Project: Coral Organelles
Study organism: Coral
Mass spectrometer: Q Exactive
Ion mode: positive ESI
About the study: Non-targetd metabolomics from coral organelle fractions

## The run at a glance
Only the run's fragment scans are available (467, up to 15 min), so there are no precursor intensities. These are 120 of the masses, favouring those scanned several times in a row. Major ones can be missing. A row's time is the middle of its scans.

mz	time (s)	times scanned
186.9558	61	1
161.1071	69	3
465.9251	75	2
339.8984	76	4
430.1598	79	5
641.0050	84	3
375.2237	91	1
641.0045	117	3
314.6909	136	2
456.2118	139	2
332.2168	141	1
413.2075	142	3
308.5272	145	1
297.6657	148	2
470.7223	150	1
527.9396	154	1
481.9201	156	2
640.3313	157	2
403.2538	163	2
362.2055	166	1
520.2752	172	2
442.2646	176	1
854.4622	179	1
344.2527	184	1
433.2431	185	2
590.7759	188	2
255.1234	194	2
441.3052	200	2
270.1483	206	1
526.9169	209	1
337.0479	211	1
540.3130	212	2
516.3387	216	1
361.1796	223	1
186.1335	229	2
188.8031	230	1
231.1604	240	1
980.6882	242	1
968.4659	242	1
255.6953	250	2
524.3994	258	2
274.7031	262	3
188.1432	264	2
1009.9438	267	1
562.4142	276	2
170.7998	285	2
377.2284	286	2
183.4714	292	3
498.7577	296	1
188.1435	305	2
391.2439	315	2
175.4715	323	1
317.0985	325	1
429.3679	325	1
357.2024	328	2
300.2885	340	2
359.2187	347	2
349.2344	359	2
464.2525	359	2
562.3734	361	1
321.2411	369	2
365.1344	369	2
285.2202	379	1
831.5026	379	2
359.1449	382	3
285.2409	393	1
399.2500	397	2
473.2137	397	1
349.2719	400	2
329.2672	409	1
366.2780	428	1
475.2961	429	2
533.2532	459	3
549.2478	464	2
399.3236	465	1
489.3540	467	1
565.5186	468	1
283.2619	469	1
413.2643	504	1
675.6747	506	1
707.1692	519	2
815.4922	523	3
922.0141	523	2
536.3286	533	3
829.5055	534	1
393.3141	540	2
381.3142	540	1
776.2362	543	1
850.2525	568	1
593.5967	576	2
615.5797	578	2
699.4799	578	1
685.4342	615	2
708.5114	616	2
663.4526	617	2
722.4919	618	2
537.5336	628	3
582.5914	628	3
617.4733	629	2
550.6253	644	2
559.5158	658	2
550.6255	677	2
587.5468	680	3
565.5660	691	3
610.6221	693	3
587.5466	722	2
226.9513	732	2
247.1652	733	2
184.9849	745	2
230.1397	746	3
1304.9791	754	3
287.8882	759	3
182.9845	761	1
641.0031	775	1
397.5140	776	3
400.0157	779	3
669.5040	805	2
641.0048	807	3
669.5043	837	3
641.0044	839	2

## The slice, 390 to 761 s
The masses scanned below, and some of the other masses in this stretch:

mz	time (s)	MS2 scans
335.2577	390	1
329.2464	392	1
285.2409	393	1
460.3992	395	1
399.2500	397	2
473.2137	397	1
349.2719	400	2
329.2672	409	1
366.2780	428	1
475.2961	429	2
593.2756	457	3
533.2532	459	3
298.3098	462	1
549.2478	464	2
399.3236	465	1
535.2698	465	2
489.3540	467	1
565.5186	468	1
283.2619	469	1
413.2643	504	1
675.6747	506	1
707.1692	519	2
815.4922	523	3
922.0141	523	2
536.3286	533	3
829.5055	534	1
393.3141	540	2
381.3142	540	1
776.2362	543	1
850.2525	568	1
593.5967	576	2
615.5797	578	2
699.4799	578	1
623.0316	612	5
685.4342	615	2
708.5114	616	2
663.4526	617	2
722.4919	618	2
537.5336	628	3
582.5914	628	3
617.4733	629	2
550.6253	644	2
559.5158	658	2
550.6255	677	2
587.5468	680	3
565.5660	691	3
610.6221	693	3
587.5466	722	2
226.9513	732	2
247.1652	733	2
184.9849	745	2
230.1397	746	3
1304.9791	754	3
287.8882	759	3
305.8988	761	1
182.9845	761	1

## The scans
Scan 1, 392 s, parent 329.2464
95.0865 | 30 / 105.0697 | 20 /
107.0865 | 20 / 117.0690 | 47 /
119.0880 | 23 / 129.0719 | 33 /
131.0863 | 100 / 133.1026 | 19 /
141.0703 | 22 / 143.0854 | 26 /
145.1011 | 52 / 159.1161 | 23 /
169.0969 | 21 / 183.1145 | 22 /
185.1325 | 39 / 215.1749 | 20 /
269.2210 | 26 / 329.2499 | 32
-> By mass alone: 145.1011 C11H13+, 143.0854 C11H11+, 141.0703 C11H9+, 105.0697 C8H9+. No formula scored well. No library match.

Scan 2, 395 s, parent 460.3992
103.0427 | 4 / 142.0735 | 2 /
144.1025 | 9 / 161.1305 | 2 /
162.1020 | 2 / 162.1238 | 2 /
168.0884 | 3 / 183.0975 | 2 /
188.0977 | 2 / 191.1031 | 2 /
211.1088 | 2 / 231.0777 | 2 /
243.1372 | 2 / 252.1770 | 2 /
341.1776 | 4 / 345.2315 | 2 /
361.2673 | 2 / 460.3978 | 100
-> By mass alone: 168.0884 C6H10N5O+, 162.1238 C6H16N3O2+, 144.1025 C7H14NO2+. No formula scored well. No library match.

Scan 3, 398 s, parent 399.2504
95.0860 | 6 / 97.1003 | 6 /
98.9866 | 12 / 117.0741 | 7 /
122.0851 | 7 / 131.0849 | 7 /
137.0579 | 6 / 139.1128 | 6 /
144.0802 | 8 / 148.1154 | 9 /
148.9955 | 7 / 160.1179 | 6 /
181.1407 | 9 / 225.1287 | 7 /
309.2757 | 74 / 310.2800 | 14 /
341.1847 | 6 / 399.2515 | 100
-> Composition C23H36NaO4+; not identified further. Another ion of the same compound would help confirm this.

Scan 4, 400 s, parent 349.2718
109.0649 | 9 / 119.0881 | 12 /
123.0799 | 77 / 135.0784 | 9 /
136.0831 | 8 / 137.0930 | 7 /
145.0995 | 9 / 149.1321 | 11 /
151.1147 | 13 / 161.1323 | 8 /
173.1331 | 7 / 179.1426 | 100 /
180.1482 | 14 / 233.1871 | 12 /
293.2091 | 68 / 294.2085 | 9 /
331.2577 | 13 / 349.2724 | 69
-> Best ion formula, uncertain: C20H38NaO3+. The call may need more than this one scan.
Assigned peaks: 349.2724 C20H38NaO3+ precursor; 293.2091 C16H30NaO3+; 233.1871 C14H26NaO+; 179.1426 C12H19O+; 173.1331 C13H17+; 161.1323 C12H17+; 149.1321 C11H17+; 137.0930 C7H14NaO+; 135.0784 C7H12NaO+; 123.0799 C8H11O+; 109.0649 C7H9O+

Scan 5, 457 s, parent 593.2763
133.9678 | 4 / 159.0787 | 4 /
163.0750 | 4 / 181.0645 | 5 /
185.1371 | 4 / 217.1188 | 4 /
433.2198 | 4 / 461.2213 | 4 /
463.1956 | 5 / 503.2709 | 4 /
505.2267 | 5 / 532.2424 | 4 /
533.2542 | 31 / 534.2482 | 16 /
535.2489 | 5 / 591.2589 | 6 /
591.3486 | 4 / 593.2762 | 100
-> Best ion formula, uncertain: C35H37N4O5+.
Assigned peaks: 593.2762 C35H37N4O5+ precursor; 533.2542 C33H33N4O3+; 505.2267 C33H31NO4+•; 503.2709 C34H35N2O2+; 461.2213 C31H29N2O2+; 217.1188 C9H17N2O4+; 181.0645 C13H9O+; 163.0750 C10H11O2+; 159.0787 C9H9N3+•

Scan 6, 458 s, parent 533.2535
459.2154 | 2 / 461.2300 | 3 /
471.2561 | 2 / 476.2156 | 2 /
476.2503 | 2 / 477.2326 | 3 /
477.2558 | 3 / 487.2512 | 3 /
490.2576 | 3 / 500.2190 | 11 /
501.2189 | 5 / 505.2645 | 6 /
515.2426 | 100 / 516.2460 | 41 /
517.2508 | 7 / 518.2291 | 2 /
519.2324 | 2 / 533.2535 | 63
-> Best ion formula, uncertain: C33H33N4O3+.
Assigned peaks: 533.2535 C33H33N4O3+ precursor; 515.2426 C33H31N4O2+

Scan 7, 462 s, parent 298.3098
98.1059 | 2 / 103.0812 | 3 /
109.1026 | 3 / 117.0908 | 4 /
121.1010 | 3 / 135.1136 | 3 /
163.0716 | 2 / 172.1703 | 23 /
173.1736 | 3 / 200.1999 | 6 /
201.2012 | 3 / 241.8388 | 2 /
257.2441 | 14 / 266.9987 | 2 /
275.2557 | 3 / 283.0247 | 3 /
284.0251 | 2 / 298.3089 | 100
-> By mass alone: 172.1703 C10H22NO+. No formula scored well. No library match.

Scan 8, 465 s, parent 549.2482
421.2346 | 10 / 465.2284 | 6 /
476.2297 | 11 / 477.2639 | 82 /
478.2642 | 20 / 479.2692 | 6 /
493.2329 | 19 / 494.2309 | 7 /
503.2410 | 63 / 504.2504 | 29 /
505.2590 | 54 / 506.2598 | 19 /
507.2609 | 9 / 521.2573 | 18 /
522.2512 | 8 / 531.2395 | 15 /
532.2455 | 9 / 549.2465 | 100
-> Neutral losses: CO2 to 505.2590. Formula candidates: C24H41N2O10S+ 0.31. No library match.

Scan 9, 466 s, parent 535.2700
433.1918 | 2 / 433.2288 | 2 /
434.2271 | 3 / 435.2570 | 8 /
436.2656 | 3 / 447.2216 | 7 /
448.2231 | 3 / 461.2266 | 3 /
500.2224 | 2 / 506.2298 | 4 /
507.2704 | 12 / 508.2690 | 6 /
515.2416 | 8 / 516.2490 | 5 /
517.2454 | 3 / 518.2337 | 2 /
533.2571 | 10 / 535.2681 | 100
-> No formula scored well. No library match.

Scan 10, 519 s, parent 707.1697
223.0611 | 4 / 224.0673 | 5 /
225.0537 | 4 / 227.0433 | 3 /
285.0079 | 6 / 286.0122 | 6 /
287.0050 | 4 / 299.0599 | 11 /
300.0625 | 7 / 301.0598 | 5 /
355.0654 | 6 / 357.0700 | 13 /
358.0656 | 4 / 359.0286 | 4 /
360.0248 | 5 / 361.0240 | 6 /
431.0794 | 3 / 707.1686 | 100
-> Formula candidates: C30H35N4O12S2+ 0.09. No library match.

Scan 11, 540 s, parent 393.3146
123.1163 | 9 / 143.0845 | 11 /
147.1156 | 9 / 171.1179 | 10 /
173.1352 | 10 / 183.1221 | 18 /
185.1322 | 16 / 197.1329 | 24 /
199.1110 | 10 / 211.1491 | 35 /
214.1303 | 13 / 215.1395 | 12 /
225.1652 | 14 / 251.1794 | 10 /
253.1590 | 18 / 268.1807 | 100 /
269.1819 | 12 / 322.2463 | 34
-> By mass alone: 123.1163 C9H15+. No formula scored well. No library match.

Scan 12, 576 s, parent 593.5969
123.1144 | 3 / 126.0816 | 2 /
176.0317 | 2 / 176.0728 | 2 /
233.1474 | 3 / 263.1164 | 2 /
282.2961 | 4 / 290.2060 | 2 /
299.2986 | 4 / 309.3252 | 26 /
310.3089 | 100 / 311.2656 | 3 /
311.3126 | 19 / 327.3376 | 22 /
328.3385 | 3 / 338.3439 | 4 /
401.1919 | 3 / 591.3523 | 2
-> Best ion formula, uncertain: C38H77N2O2+. A better scan would help confirm this.

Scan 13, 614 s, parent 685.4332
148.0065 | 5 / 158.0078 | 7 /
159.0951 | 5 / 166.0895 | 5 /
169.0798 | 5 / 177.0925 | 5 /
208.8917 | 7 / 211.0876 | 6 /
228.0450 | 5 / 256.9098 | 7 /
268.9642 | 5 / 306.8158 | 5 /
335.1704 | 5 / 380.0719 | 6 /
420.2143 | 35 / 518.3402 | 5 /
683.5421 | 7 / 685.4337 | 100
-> Best ion formula, uncertain: C42H63NaO4P+. Another ion of the same compound would help confirm this.

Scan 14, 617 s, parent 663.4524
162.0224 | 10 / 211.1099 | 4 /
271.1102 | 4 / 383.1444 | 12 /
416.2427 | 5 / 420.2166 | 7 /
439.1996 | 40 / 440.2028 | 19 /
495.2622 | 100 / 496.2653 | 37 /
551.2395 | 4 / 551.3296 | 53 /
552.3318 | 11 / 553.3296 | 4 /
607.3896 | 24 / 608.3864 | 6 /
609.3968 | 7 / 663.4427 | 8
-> Best ion formula, uncertain: C42H64O4P+. A better scan would help confirm this.

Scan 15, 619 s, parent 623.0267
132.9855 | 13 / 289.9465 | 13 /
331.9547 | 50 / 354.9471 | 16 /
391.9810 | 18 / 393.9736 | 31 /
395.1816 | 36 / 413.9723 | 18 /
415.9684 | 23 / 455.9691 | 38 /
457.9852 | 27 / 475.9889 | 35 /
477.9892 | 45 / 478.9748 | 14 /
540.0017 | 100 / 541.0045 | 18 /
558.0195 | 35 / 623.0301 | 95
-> Reads as inorganic or metal-containing ion.

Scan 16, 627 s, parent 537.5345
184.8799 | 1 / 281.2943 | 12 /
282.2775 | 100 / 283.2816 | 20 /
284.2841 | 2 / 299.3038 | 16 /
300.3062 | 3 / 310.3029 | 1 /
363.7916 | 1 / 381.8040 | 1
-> Composition C34H69N2O2+; not identified further. A better scan would help confirm this.

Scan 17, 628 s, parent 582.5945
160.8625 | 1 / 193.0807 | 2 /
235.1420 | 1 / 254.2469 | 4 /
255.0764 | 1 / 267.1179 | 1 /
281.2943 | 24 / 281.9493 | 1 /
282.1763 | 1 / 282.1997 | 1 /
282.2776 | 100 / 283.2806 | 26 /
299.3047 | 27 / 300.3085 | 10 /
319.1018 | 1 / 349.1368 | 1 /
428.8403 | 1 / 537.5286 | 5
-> Best ion formula, uncertain: C36H76N3O2+.

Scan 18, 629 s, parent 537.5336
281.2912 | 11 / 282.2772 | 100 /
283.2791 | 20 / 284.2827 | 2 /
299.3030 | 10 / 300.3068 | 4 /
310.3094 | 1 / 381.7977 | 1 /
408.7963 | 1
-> Best ion formula, uncertain: C34H69N2O2+. A better scan would help confirm this.

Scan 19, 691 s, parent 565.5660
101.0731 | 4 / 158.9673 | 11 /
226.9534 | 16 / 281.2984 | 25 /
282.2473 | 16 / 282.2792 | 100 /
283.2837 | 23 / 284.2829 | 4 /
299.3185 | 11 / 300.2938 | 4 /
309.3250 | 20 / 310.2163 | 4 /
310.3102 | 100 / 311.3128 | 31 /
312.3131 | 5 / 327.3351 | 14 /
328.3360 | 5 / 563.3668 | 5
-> [M+H]+ of C36H72N2O2; probably N-[2-(hexadecanoylamino)ethyl]octadecanamide, CCCCCCCCCCCCCCCCCC(=O)NCCNC(=O)CCCCCCCCCCCCCCC or a near isomer. Class: Fatty Acyls. A better scan would help confirm this.
Assigned peaks: 310.3102 C20H40NO+; 282.2792 C18H36NO+

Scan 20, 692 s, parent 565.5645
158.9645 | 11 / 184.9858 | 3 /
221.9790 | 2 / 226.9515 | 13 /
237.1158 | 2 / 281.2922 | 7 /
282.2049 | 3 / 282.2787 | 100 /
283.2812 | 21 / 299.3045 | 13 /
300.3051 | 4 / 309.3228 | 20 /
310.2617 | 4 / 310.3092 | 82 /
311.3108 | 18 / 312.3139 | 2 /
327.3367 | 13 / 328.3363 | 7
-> Composition C36H73N2O2+; not identified further. A better scan would help confirm this.

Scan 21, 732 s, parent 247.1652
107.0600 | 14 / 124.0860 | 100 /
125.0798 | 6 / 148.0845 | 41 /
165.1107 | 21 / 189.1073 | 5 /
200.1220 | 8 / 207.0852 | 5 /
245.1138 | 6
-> Best ion formula, uncertain: C11H23N2O4+. A better scan would help confirm this. Much of the strong signal is not assigned to this ion.

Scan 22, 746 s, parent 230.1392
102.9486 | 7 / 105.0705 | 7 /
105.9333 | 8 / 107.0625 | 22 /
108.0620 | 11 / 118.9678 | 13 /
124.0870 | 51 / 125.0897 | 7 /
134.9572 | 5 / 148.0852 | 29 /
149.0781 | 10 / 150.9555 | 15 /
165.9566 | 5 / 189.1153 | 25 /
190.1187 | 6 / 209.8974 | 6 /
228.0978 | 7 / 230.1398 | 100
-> Best ion formula, uncertain: C12H16N5+. A better scan would help confirm this.

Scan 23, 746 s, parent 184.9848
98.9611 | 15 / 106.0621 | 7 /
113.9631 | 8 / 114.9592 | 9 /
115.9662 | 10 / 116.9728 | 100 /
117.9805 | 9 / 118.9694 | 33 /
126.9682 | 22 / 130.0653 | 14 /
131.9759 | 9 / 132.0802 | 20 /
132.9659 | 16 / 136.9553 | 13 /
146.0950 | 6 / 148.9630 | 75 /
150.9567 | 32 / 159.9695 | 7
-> Reads as inorganic or metal-containing ion.

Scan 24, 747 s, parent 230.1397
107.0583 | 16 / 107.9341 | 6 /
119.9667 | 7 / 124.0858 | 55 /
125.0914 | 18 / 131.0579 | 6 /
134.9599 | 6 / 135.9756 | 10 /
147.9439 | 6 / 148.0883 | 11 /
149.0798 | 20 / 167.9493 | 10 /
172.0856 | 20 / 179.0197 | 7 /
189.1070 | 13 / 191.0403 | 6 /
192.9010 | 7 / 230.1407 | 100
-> Composition C12H16N5+; not identified further. A better scan would help confirm this.

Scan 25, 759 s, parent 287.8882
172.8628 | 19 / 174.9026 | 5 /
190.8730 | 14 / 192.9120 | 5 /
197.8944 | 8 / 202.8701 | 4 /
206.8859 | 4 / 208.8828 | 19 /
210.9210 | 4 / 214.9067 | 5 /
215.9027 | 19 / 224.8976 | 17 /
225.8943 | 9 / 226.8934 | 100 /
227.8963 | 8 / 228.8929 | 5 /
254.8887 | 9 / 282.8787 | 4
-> Reads as inorganic or metal-containing ion.

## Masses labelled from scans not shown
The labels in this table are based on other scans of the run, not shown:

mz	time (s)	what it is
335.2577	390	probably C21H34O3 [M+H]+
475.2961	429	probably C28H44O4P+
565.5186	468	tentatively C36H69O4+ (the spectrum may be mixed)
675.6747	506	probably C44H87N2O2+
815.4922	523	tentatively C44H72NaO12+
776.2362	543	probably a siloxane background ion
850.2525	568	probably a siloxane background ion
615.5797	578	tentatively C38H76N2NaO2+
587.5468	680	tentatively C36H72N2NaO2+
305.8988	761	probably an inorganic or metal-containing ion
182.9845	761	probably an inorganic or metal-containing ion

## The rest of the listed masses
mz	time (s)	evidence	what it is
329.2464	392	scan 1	no label
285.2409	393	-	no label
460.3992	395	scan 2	no label
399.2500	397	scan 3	probably C23H36NaO4+
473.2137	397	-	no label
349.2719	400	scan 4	tentatively C20H38NaO3+
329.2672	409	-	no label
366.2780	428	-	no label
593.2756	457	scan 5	tentatively C35H37N4O5+
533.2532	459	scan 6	tentatively C33H33N4O3+
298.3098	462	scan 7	no label
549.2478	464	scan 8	no label
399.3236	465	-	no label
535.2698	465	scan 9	no label
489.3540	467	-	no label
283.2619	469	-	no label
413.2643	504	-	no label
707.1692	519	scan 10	no label
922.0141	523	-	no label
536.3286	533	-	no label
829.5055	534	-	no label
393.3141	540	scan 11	no label
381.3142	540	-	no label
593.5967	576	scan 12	tentatively C38H77N2O2+
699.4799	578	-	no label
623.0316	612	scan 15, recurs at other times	probably an inorganic or metal-containing ion (perhaps background, or a peak's tail)
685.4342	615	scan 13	tentatively C42H63NaO4P+
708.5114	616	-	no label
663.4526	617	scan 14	tentatively C42H64O4P+
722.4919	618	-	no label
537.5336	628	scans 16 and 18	probably C34H69N2O2+
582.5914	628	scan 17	tentatively C36H76N3O2+
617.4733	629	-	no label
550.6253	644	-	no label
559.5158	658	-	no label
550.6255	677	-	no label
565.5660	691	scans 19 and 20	likely N-[2-(hexadecanoylamino)ethyl]octadecanamide or an isomer, C36H72N2O2 [M+H]+, usually a lab contaminant
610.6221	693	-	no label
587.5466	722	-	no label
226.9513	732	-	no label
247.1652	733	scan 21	tentatively C11H23N2O4+ (the spectrum may be mixed)
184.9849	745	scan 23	probably an inorganic or metal-containing ion
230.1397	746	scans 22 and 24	tentatively C12H16N5+
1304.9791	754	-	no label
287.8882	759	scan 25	probably an inorganic or metal-containing ion